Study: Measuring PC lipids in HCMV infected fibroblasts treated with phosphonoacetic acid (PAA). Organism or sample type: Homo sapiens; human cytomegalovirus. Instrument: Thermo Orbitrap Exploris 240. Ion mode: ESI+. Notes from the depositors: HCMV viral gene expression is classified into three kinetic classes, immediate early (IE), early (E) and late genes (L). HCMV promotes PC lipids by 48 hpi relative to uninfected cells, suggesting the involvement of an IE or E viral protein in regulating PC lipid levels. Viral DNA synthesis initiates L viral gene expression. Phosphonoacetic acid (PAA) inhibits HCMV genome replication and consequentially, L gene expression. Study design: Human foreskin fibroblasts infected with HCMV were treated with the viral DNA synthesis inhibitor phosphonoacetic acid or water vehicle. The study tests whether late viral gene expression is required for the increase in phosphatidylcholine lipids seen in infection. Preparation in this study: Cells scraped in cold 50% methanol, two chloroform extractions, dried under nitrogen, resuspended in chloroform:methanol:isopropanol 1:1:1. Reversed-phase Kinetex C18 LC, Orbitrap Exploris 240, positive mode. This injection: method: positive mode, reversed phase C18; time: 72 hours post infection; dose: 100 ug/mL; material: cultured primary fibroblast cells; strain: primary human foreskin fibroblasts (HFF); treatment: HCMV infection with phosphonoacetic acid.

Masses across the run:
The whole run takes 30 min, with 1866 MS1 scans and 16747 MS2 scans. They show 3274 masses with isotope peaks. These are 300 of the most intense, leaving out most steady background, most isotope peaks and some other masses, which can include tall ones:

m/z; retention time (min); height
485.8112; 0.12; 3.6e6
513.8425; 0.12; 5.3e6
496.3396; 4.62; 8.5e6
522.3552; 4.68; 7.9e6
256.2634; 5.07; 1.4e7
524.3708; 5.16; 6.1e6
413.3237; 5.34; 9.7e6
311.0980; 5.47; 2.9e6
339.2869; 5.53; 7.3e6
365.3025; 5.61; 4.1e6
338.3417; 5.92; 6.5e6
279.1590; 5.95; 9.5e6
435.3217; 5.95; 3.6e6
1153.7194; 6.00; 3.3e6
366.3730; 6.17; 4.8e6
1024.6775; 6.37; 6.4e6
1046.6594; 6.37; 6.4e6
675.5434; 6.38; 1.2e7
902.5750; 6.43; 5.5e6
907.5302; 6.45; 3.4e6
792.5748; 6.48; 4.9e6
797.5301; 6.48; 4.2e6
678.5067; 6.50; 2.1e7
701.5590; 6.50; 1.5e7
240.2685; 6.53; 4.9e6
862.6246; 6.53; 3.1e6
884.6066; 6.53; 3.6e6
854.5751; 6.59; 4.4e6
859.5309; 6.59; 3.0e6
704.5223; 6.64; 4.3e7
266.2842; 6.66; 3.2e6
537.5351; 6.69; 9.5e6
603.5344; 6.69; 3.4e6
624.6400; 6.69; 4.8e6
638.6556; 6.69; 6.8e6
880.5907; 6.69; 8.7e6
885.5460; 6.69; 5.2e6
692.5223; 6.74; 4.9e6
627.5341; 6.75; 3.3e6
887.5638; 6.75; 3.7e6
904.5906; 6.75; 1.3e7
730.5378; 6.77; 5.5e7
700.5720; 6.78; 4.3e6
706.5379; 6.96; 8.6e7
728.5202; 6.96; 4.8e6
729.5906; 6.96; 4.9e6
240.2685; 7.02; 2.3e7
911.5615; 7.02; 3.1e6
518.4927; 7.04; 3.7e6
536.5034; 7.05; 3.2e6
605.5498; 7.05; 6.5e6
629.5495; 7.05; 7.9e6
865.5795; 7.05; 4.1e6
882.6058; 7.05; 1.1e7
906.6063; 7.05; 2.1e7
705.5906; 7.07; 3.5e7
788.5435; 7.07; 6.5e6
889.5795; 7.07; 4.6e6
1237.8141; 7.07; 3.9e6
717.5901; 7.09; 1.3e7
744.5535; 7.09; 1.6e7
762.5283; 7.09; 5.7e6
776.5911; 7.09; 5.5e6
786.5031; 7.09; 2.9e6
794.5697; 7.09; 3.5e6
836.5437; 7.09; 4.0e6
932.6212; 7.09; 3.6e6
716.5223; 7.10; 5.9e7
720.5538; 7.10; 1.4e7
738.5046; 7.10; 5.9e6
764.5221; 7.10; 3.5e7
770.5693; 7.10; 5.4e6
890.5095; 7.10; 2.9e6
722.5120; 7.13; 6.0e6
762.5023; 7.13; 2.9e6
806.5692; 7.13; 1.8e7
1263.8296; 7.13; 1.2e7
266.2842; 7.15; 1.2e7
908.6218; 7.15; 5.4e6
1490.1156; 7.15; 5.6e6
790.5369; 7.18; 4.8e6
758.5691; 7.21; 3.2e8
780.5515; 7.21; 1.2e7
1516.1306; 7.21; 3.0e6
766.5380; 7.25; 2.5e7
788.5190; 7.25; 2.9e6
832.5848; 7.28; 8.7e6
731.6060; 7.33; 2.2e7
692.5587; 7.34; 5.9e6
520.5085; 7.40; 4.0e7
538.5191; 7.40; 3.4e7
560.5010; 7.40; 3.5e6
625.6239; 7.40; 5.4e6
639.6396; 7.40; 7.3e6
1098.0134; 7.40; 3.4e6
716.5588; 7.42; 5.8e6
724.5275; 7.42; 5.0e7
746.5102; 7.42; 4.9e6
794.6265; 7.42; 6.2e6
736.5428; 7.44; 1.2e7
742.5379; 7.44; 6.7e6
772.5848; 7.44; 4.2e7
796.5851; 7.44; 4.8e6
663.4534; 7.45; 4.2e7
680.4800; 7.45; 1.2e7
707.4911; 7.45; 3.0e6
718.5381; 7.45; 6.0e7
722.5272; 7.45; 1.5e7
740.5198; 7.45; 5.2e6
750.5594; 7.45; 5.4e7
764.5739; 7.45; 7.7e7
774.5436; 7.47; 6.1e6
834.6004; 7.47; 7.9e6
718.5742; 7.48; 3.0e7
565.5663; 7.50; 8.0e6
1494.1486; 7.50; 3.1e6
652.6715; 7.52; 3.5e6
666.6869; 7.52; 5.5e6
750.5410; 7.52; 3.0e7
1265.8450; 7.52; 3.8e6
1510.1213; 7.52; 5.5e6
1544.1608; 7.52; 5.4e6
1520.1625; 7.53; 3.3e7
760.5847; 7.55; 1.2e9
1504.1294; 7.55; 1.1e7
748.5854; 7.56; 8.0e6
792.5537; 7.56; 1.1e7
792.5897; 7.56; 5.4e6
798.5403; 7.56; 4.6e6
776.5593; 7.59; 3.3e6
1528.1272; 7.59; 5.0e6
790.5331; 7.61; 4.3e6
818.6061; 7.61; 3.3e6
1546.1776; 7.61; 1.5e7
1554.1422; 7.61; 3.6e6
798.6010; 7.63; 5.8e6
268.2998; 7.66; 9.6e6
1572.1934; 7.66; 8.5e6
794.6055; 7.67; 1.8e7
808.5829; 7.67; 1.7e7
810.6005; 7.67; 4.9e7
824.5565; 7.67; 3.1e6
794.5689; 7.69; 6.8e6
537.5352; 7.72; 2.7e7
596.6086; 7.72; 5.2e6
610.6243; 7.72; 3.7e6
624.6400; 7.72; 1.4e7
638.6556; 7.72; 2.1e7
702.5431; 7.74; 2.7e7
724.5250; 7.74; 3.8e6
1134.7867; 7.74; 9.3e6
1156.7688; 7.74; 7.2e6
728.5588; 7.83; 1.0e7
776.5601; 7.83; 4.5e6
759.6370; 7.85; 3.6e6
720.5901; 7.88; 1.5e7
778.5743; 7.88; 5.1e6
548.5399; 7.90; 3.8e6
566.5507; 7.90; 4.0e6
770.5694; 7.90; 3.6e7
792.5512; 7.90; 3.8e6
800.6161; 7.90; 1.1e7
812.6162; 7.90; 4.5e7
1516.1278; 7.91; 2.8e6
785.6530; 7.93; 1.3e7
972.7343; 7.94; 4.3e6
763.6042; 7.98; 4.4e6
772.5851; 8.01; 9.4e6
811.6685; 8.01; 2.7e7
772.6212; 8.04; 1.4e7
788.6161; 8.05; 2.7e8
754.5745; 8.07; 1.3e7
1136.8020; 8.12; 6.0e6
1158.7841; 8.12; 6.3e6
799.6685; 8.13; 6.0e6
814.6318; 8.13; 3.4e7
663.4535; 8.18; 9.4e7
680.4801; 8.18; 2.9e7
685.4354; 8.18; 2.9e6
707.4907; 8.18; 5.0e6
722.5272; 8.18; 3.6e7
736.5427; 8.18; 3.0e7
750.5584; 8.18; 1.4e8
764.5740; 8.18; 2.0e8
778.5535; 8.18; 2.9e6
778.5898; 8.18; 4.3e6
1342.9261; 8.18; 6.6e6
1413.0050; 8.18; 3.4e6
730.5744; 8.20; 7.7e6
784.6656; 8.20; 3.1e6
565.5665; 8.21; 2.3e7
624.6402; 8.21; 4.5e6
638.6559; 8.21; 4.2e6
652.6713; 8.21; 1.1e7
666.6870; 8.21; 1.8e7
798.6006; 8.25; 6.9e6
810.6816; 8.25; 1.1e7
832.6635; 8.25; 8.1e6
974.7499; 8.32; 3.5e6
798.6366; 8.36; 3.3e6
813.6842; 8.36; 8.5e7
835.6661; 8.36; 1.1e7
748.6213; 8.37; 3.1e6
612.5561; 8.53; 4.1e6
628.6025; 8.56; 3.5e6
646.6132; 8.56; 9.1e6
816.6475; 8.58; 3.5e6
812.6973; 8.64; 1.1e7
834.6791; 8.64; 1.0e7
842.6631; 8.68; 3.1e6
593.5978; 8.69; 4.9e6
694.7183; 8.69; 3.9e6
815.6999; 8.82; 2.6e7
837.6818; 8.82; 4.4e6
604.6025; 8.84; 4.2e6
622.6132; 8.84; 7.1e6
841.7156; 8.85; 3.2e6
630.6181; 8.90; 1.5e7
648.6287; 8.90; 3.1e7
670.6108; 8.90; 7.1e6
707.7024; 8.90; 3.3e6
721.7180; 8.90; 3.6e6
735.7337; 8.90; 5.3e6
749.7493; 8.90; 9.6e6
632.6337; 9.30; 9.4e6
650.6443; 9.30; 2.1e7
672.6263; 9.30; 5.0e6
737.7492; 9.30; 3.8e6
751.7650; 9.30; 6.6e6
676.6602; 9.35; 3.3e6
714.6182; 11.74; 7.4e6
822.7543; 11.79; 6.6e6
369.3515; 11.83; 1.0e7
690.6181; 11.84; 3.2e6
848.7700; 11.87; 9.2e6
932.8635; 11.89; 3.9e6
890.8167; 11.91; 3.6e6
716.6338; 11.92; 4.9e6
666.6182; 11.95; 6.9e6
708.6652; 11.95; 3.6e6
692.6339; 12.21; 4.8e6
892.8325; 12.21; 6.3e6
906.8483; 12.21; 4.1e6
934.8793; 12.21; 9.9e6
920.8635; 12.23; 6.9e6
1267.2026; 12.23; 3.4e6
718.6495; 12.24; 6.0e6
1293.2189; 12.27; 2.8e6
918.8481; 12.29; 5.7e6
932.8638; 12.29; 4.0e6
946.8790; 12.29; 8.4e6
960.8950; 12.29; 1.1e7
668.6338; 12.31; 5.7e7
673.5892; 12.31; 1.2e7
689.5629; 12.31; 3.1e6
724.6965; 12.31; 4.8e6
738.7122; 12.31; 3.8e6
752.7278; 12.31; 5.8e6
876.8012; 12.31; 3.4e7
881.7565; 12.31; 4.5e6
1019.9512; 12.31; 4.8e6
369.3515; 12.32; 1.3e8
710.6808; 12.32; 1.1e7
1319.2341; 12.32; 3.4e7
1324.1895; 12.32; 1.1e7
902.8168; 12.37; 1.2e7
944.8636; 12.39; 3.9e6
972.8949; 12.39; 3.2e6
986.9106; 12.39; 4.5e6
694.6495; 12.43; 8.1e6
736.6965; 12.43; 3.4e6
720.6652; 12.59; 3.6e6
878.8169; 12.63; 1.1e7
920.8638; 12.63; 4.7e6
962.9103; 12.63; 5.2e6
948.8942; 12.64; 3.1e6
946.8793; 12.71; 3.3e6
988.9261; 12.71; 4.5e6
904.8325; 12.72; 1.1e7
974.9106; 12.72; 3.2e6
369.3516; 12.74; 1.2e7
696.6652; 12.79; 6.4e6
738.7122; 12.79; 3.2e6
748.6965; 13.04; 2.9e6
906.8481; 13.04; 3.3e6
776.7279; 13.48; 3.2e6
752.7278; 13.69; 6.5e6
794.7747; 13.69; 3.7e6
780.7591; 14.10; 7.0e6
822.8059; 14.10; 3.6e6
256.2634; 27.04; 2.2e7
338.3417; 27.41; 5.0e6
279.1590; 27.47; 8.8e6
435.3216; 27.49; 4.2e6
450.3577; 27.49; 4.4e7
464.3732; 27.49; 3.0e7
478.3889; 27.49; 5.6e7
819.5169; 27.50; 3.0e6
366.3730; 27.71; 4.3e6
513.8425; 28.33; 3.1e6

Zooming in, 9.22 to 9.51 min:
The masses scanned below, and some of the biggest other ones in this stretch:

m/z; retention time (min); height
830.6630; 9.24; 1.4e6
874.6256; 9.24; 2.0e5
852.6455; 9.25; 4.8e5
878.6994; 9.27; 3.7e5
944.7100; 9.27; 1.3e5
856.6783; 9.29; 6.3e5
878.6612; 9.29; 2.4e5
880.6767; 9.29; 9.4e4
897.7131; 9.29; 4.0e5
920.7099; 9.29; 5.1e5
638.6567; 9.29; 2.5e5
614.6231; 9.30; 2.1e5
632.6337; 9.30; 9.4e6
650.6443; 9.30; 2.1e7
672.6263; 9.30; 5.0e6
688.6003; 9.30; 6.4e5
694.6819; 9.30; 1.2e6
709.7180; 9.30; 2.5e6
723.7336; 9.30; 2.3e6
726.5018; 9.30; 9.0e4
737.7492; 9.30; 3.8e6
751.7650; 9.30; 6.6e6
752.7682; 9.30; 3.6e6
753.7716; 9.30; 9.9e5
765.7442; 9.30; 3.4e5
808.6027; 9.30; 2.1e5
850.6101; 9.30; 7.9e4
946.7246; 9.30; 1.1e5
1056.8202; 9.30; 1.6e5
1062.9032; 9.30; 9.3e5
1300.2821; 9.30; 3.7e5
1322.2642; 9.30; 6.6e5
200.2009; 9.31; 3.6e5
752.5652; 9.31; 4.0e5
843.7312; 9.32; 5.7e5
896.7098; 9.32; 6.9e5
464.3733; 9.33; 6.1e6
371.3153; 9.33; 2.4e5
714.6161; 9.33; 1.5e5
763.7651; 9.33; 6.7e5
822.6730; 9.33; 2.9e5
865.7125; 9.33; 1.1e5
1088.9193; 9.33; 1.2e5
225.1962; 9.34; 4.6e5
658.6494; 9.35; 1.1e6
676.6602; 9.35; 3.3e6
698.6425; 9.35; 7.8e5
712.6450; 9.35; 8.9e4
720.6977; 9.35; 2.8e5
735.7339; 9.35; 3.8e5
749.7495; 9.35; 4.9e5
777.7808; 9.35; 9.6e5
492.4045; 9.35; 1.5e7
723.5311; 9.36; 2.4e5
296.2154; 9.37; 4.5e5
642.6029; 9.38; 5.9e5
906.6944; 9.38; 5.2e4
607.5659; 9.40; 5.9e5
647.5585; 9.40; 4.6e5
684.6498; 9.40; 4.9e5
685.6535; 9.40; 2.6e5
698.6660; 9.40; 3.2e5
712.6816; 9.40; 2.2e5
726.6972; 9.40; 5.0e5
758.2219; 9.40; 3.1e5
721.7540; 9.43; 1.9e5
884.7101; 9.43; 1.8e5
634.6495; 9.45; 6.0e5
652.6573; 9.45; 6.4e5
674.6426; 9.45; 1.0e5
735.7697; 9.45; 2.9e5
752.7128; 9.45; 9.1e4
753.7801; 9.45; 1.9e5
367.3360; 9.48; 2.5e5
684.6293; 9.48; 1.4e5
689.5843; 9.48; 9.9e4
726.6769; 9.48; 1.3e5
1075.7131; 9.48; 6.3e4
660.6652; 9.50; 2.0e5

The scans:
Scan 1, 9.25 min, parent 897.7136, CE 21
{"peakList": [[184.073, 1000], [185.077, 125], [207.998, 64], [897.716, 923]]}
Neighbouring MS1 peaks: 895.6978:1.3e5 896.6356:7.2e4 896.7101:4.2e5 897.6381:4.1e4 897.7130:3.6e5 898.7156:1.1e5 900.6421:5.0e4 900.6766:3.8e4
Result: Tentatively the lipid PC 44:3 (C52H98NO8P, [M+H]+). The selected precursor is its M+1 isotope peak. Estimated probability 0.69.

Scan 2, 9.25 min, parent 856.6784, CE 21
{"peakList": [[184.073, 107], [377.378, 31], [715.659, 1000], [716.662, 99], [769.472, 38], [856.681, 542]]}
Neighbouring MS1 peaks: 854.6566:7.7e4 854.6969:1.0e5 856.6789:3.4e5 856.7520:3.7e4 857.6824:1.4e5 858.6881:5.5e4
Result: Composition C49H95NO8P+; not identified further. Estimated probability 0.99. Class: Glycerophospholipids.
Fragment ions:
  184.073 C5H15NO4P+
  715.659 C47H87O4+
  856.681 C49H95NO8P+ precursor

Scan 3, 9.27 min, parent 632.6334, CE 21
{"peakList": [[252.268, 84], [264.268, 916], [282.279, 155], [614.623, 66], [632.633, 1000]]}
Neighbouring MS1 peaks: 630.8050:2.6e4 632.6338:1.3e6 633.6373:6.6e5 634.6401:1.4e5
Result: Composition C42H82NO2+; not identified further. Estimated probability 1.00. Class: Sphingolipids.
Fragment ions:
  252.268 C17H34N+
  264.268 C18H34N+
  282.279 C18H36NO+
  614.623 C42H80NO+ (H2O lost)
  632.633 C42H82NO2+ precursor

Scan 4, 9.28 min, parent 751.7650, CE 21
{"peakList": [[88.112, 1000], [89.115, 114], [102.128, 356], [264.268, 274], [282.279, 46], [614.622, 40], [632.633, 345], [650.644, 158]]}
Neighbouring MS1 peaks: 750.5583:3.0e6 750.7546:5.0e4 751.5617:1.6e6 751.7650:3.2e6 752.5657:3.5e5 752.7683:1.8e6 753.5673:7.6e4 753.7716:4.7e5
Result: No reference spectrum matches. Candidate ion formulas, none certain: C48H99N2O3+, score 0.83. Top candidate: [M+H]+ of C48H98N2O3. If C48H99N2O3+: fragment formulas: 650.644 C42H84NO3+, 282.279 C18H36NO+, 264.268 C18H34N+, 102.128 C6H16N+, 88.112 C5H14N+.

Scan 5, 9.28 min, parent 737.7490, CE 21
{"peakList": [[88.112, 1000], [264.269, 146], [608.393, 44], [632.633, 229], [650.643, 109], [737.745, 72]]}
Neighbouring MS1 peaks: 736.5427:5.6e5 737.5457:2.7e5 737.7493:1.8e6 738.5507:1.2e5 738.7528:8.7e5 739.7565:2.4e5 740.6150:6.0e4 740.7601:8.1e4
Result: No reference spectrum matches. Candidate ion formulas, none certain: C47H97N2O3+, score 0.84. Top candidate: [M+H]+ of C47H96N2O3. If C47H97N2O3+: fragments: 650.643 C42H84NO3+, 264.269 C18H34N+, 88.112 C5H14N+.

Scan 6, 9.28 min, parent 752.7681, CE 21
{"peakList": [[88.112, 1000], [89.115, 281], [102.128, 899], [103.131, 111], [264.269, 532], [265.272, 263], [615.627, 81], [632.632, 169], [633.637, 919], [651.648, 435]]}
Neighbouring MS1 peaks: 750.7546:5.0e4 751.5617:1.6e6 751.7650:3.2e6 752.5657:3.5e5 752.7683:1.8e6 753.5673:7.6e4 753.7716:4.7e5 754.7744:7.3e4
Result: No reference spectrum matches. Candidate ion formulas, none certain: C49H102NOS+, score 0.10.

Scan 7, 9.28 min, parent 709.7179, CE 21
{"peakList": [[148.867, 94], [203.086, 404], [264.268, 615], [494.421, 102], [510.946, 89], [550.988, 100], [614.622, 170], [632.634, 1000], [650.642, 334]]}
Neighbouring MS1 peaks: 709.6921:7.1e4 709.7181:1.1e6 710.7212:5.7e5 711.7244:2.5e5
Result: Tentatively the lipid Cer 45:1;O2 (C45H89NO3, [M+NH4]+). A better scan would help confirm this. Estimated probability 0.55.
Fragment ions:
  264.268 C18H34N+
  614.622 C42H80NO+
  632.634 C42H82NO2+

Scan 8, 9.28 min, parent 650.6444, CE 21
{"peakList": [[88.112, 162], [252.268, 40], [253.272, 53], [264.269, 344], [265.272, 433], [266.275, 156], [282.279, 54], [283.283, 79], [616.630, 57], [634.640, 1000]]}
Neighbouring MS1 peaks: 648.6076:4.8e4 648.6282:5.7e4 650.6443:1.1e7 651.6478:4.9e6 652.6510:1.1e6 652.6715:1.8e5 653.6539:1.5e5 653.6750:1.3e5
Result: Lipid: Cer 18:1;O2/24:0 (C42H83NO3, [M+H]+).
Fragment ions:
  88.112 C5H14N+
  252.268 C17H34N+
  264.269 C18H34N+
  282.279 C18H36NO+

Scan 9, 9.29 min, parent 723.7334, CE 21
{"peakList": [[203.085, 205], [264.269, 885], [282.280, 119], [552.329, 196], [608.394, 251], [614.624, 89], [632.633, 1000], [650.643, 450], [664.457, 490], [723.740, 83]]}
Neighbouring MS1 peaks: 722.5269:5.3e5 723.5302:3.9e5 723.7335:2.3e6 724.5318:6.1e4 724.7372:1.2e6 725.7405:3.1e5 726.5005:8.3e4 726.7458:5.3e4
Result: Best ion formula, uncertain: C46H95N2O3+.

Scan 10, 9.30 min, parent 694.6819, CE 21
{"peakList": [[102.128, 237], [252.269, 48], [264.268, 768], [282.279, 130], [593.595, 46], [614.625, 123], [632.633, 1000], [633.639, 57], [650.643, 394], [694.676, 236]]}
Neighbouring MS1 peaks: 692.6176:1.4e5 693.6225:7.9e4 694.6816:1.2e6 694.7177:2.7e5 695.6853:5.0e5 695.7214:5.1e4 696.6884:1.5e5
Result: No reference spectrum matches. Candidate ion formulas, none certain: C43H88N3O3+, score 0.88. Top candidate: [M+H]+ of C43H87N3O3. If C43H88N3O3+: assigned ions: 650.643 C42H84NO3+, 632.633 C42H82NO2+, 282.279 C18H36NO+, 264.268 C18H34N+, 252.269 C17H34N+, 102.128 C6H16N+.

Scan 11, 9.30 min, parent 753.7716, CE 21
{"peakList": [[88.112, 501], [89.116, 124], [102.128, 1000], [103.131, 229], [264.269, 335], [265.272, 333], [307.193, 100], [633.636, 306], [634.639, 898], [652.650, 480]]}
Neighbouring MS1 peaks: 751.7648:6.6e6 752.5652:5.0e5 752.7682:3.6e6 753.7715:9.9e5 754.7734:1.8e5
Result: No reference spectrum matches. No confident formula.

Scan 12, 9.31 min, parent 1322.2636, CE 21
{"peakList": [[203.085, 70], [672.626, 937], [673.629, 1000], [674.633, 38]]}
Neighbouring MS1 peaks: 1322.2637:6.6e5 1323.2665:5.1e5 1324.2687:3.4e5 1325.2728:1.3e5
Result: Elutes with scan 8, and the two masses fit one molecule, C42H83NO3, as [M+H]+ there and [2M+Na]+ here. The ion is then C84H166N2NaO6+.

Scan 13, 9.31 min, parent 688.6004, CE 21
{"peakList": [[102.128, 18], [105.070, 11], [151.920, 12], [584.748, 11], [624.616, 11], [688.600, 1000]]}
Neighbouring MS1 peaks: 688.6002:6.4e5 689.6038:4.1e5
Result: Elutes with scan 8, and together they fit one molecule, C42H83NO3, as [M+H]+ there and [M+K]+ here. That would make the ion C42H83KNO3+.

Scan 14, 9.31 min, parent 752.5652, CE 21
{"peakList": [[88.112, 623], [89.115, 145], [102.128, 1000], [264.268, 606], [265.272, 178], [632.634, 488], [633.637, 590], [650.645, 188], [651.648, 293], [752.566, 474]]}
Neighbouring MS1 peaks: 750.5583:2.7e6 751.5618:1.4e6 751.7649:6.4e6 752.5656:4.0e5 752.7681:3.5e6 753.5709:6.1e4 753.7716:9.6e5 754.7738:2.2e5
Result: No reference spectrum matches. No confident formula. The spectrum may be mixed.

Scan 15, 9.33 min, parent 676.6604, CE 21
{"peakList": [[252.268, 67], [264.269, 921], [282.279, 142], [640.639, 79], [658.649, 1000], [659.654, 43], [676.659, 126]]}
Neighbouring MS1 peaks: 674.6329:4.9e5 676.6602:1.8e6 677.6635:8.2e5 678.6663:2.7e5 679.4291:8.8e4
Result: Lipid: Cer 18:1;O2/26:1 (C44H85NO3, [M+H]+).
Fragment ions:
  252.268 C17H34N+
  264.269 C18H34N+
  282.279 C18H36NO+
  640.639 C44H82NO+ (2 H2O lost)
  658.649 C44H84NO2+ (H2O lost)
  676.659 C44H86NO3+ precursor

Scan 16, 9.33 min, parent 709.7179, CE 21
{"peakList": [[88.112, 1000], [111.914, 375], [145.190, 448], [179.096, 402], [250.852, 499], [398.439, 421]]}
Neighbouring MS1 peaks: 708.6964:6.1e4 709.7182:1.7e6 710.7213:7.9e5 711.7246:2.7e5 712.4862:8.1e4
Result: Best ion formula, uncertain: C45H93N2O3+. A better scan would help confirm this.

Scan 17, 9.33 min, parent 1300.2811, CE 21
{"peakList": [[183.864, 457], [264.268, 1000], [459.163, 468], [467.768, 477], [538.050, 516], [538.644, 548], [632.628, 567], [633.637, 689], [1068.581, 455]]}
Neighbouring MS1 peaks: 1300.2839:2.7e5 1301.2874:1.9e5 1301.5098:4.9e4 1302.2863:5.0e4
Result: Composition C84H167N2O6+; not identified further. A better scan would help confirm this. Much of the strong signal is not assigned to this ion.

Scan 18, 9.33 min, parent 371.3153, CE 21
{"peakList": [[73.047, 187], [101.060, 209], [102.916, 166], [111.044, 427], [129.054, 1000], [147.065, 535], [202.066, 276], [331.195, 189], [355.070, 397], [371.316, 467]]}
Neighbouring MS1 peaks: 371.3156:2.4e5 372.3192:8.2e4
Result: Likely Di(2-ethylhexyl) adipate, CCCCC(CC)COC(=O)CCCCC(=O)OCC(CC)CCCC (C22H42O4, [M+H]+). Estimated probability 0.70. Class: Fatty Acyls. A better scan would help confirm this.
Fragment ions:
  101.060 C5H9O2+
  111.044 C6H7O2+
  129.054 C6H9O3+
  147.065 C6H11O4+
  371.316 C22H43O4+ precursor
Possible structures for C22H42O4 [M+H]+ (probability):
  Di(2-ethylhexyl) adipate, CCCCC(CC)COC(=O)CCCCC(=O)OCC(CC)CCCC: 0.70
  Dioctyl adipate, CCCCCCCCOC(=O)CCCCC(=O)OCCCCCCCC: 0.06
  other: 0.24

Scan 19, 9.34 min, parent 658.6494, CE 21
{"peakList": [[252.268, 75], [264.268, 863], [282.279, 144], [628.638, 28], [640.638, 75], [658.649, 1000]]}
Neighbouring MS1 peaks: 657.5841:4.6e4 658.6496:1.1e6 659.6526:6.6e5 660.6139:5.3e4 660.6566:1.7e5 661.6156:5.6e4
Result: Comes out with scan 15, and the two masses fit one molecule, C44H85NO3, as [M+H]+ there and [M+H-H2O]+ here. That would make the ion C44H84NO2+.
Fragment ions:
  252.268 C17H34N+
  264.268 C18H34N+
  282.279 C18H36NO+
  640.638 C44H82NO+ (H2O lost)
  658.649 C44H84NO2+ precursor

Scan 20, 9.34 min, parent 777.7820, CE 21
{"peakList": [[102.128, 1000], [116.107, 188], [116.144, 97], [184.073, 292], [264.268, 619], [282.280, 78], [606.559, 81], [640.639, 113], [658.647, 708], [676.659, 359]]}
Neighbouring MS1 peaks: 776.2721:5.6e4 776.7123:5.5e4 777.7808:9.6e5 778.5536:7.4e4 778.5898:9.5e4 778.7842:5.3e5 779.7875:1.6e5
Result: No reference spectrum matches. No confident formula.

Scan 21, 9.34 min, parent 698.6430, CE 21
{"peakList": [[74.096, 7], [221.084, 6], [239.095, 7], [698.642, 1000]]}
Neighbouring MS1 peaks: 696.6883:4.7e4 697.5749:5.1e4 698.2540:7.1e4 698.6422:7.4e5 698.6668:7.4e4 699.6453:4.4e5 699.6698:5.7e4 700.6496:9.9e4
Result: Comes out with scan 15, and together they fit one molecule, C44H85NO3, as [M+H]+ there and [M+Na]+ here. The ion is then C44H85NNaO3+.

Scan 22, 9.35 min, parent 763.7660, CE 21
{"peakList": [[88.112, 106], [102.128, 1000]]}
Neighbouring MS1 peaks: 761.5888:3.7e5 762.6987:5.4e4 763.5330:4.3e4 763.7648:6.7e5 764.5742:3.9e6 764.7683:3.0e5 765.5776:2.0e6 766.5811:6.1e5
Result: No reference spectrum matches. No confident formula.

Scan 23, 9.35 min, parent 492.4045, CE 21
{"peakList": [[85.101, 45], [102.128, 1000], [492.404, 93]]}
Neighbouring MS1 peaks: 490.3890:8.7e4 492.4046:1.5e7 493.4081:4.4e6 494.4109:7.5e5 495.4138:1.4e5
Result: Best ion formula, uncertain: C30H54NO4+. A better scan would help confirm this. Estimated probability 0.80.
Fragment ions:
  85.101 C6H13+
  492.404 C30H54NO4+ precursor

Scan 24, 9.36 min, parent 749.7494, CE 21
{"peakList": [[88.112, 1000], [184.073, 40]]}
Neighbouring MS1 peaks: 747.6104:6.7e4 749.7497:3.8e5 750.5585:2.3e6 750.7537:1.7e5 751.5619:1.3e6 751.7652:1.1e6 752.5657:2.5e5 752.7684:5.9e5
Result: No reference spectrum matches. Candidate ion formulas, none certain: C48H97N2O3+, score 0.36.

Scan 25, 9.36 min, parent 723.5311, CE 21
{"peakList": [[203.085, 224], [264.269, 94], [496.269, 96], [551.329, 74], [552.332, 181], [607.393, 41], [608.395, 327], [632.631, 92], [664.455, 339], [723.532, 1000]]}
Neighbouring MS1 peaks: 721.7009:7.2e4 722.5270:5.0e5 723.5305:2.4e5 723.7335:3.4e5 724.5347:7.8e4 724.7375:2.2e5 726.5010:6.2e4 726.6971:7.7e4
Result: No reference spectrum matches. Candidate ion formulas, none certain: C44H71N2O6+, score 0.09. The spectrum may be mixed.

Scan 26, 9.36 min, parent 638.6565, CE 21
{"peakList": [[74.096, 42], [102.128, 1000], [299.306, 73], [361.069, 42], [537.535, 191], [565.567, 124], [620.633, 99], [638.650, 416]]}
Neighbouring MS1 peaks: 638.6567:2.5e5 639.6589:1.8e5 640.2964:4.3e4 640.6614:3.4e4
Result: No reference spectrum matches. Candidate ion formulas, none certain: C40H84N3O2+, score 0.34.

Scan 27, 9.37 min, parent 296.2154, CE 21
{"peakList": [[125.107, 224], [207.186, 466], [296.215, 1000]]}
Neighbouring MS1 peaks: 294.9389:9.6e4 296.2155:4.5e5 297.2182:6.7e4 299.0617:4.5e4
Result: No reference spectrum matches. Candidate ion formulas, none certain: C16H30N3S+, score 0.79. Top candidate: [M+H]+ of C16H29N3S. If C16H30N3S+: fragments: 207.186 C13H23N2+, 125.107 C7H13N2+.

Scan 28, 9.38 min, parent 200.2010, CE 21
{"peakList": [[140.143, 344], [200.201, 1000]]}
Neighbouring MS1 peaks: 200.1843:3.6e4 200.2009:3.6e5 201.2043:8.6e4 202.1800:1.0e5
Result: C12H26NO+; most likely C12H25NO as [M+H]+. No structure assigned. Estimated probability 0.76.
Fragment ions:
  140.143 C9H18N+ (C3H8O lost)
  200.201 C12H26NO+ precursor

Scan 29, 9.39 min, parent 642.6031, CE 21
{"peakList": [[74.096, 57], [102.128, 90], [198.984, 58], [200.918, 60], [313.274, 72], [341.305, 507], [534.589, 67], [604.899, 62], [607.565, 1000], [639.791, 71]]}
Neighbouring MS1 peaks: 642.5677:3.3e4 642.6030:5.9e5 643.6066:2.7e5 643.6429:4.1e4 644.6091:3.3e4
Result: Lipid: DG 18:0_18:0 (C39H76O5, [M+NH4]+). The spectrum gives chain length, not branching or attachment site.
Fragment ions:
  74.096 C4H12N+
  102.128 C6H16N+
  313.274 C19H37O3+
  341.305 C21H41O3+
  607.565 C39H75O4+ (H2O + NH3 lost)

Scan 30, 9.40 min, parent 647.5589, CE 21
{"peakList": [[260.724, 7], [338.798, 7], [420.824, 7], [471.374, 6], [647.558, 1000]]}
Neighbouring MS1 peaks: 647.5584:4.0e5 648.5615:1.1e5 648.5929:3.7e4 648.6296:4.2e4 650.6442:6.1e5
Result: Comes out with scan 29, and together they fit one molecule, C39H76O5, as [M+NH4]+ there and [M+Na]+ here. So this ion is probably C39H76NaO5+.

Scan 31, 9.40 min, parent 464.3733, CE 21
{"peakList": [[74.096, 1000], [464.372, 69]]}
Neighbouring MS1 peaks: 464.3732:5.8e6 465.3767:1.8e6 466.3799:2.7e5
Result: Best ion formula, uncertain: C28H50NO4+. Estimated probability 0.78.
Fragment ions:
  74.096 C4H12N+
  464.372 C28H50NO4+ precursor

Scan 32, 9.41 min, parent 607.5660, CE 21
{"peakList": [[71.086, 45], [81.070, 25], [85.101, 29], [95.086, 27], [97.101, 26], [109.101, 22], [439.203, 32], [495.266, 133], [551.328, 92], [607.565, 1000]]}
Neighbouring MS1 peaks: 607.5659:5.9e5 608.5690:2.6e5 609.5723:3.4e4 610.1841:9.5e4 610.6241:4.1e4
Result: Elutes with scan 29, which has this ion among its fragments, so it may be a piece formed before the scan. From this scan alone: Composition C39H75O4+; not identified further. A better scan would help confirm this.

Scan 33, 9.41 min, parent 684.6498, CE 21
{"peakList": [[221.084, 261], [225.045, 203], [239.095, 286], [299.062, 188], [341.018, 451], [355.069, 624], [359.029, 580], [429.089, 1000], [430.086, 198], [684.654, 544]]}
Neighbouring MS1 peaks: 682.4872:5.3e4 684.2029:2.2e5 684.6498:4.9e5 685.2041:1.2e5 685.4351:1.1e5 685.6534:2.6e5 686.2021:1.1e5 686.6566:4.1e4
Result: Best ion formula, uncertain: C42H86NO5+. A better scan would help confirm this.

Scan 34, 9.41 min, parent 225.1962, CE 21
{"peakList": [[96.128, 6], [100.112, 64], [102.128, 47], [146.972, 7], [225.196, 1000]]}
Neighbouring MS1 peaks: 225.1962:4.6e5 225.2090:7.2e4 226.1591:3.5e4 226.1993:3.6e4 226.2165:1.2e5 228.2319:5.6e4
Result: C13H25N2O+; most likely C13H24N2O as [M+H]+. No structure assigned. Estimated probability 0.74.
Fragment ions:
  100.112 C6H14N+
  102.128 C6H16N+
  225.196 C13H25N2O+ precursor
Possible structures for C13H24N2O [M+H]+ (probability):
  Dicyclohexylurea, O=C(NC1CCCCC1)NC1CCCCC1: 0.36
  other: 0.64

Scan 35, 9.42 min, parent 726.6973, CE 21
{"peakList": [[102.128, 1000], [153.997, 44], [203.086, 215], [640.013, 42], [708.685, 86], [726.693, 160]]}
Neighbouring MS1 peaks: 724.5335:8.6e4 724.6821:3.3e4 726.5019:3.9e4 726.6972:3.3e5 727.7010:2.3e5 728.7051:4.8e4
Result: Best ion formula, uncertain: C45H92NO5+. Estimated probability 0.62.
Fragment ions:
  102.128 C6H16N+
  708.685 C45H90NO4+ (H2O lost)
  726.693 C45H92NO5+ precursor

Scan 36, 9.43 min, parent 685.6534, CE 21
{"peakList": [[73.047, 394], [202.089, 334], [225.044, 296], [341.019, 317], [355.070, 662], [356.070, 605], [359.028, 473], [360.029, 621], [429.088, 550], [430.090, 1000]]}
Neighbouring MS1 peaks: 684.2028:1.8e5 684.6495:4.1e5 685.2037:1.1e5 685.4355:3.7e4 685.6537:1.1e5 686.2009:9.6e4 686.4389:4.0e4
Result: Reads as siloxane background ion. Estimated probability 0.95. The spectrum may be mixed.

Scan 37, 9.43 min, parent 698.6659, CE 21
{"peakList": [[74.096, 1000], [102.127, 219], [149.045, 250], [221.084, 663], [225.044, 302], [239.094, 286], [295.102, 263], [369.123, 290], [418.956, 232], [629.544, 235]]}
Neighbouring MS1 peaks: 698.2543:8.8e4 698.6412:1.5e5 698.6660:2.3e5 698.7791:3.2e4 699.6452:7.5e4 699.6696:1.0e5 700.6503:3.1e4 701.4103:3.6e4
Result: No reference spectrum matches. No confident formula. The spectrum may be mixed.

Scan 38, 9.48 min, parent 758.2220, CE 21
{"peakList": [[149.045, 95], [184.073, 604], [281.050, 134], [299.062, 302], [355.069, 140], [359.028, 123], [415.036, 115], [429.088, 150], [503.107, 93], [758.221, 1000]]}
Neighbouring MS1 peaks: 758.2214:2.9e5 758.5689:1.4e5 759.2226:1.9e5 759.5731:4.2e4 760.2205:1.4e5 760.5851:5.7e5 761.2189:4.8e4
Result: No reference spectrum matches. No confident formula.

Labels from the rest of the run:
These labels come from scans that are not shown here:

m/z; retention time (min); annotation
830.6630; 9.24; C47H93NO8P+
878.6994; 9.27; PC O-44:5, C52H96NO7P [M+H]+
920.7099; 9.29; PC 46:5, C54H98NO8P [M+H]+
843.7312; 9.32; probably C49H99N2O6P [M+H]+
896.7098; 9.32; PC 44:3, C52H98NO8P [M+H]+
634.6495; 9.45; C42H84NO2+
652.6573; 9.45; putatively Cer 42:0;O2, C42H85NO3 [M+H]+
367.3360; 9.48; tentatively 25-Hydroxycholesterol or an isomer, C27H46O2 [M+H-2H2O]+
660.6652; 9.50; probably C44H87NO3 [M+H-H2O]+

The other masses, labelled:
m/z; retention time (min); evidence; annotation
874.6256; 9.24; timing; probably [M+2Na-H]+ of the molecule that gives 830.6630 (C47H92NO8P)
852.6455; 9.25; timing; probably [M+Na]+ of the molecule that gives 830.6630 (C47H92NO8P)
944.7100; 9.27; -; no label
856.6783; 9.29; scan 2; C49H95NO8P+
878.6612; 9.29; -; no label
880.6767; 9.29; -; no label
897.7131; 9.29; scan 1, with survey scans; probably an isotope peak of 896.7098
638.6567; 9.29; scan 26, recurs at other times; no label (perhaps background, or a peak's tail)
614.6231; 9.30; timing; probably an in-source fragment of the molecule that gives 709.7180 (tentatively Cer 45:1;O2)
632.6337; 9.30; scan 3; C42H82NO2+
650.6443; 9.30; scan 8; Cer 18:1;O2/24:0, C42H83NO3 [M+H]+
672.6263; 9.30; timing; probably [M+Na]+ of the molecule that gives 650.6443 (Cer 18:1;O2/24:0)
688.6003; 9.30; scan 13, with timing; probably [M+K]+ of the molecule that gives 650.6443 (Cer 18:1;O2/24:0)
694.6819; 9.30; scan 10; no label
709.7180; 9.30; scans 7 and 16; tentatively Cer 45:1;O2, C45H89NO3 [M+NH4]+
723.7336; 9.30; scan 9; tentatively C46H95N2O3+
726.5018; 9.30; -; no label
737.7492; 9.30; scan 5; no label
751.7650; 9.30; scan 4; no label
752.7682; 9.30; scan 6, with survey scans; probably an isotope peak of 751.7650
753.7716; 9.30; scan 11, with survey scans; probably an isotope peak of 751.7650
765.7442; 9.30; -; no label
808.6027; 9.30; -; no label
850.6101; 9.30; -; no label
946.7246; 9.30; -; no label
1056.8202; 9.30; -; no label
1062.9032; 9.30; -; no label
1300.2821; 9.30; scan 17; probably C84H167N2O6+ (the spectrum may be mixed)
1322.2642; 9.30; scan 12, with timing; probably [2M+Na]+ of the molecule that gives 650.6443 (Cer 18:1;O2/24:0)
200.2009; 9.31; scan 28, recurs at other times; probably C12H25NO [M+H]+ (perhaps background, or a peak's tail)
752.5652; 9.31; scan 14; no label
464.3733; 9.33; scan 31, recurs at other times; tentatively C28H50NO4+ (perhaps background, or a peak's tail)
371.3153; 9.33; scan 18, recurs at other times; likely Di(2-ethylhexyl) adipate, C22H42O4 [M+H]+, usually a lab contaminant (perhaps background, or a peak's tail)
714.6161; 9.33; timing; probably [M+K]+ of the molecule that gives 676.6602 (Cer 18:1;O2/26:1)
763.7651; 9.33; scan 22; no label
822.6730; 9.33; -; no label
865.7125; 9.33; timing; probably [M+Na]+ of the molecule that gives 843.7312 (C49H99N2O6P)
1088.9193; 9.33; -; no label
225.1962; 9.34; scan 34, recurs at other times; probably C13H24N2O [M+H]+ (perhaps background, or a peak's tail)
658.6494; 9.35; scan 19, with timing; probably [M+H-H2O]+ of the molecule that gives 676.6602 (Cer 18:1;O2/26:1)
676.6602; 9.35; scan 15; Cer 18:1;O2/26:1, C44H85NO3 [M+H]+
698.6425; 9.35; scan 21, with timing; probably [M+Na]+ of the molecule that gives 676.6602 (Cer 18:1;O2/26:1)
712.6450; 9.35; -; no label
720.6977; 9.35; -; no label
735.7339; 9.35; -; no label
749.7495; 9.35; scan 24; no label
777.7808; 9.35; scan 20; no label
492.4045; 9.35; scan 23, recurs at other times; tentatively C30H54NO4+ (perhaps background, or a peak's tail)
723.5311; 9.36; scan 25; no label
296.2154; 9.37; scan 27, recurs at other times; no label (perhaps background, or a peak's tail)
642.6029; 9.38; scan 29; DG 18:0_18:0, C39H76O5 [M+NH4]+
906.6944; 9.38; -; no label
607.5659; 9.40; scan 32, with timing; C39H75O4+, probably an in-source fragment of the molecule that gives 642.6029 (DG 18:0_18:0)
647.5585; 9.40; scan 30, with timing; probably [M+Na]+ of the molecule that gives 642.6029 (DG 18:0_18:0)
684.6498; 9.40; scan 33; tentatively C42H86NO5+
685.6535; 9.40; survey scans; probably an isotope peak of 684.6498
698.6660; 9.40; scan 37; no label
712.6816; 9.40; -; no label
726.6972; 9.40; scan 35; tentatively C45H92NO5+
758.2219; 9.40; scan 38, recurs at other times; no label (perhaps background, or a peak's tail)
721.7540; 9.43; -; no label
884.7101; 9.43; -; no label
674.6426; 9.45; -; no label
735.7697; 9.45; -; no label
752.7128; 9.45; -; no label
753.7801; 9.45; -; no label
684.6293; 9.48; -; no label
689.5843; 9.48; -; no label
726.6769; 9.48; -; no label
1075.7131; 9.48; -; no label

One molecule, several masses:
- At 9.24 min, 3 masses probably come from one molecule, C47H92NO8P: 830.6630 [M+H]+, 852.6455 [M+Na]+ and 874.6256 [M+2Na-H]+.
- At 9.30 min, 4 masses probably come from one molecule, Cer 18:1;O2/24:0 (C42H83NO3): 650.6443 [M+H]+, 672.6263 [M+Na]+, 688.6003 [M+K]+ and 1322.2642 [2M+Na]+.
- At 9.30 min, 2 masses probably come from one molecule, tentatively Cer 45:1;O2 (C45H89NO3): 709.7180 [M+NH4]+ and 614.6231 fragment.
- At 9.32 min, 2 masses probably come from one molecule, C49H99N2O6P: 843.7312 [M+H]+ and 865.7125 [M+Na]+.
- At 9.35 min, 4 masses probably come from one molecule, Cer 18:1;O2/26:1 (C44H85NO3): 676.6602 [M+H]+, 698.6425 [M+Na]+, 714.6161 [M+K]+ and 658.6494 [M+H-H2O]+.
- At 9.38 min, 3 masses probably come from one molecule, DG 18:0_18:0 (C39H76O5): 642.6029 [M+NH4]+, 647.5585 [M+Na]+ and 607.5659 fragment.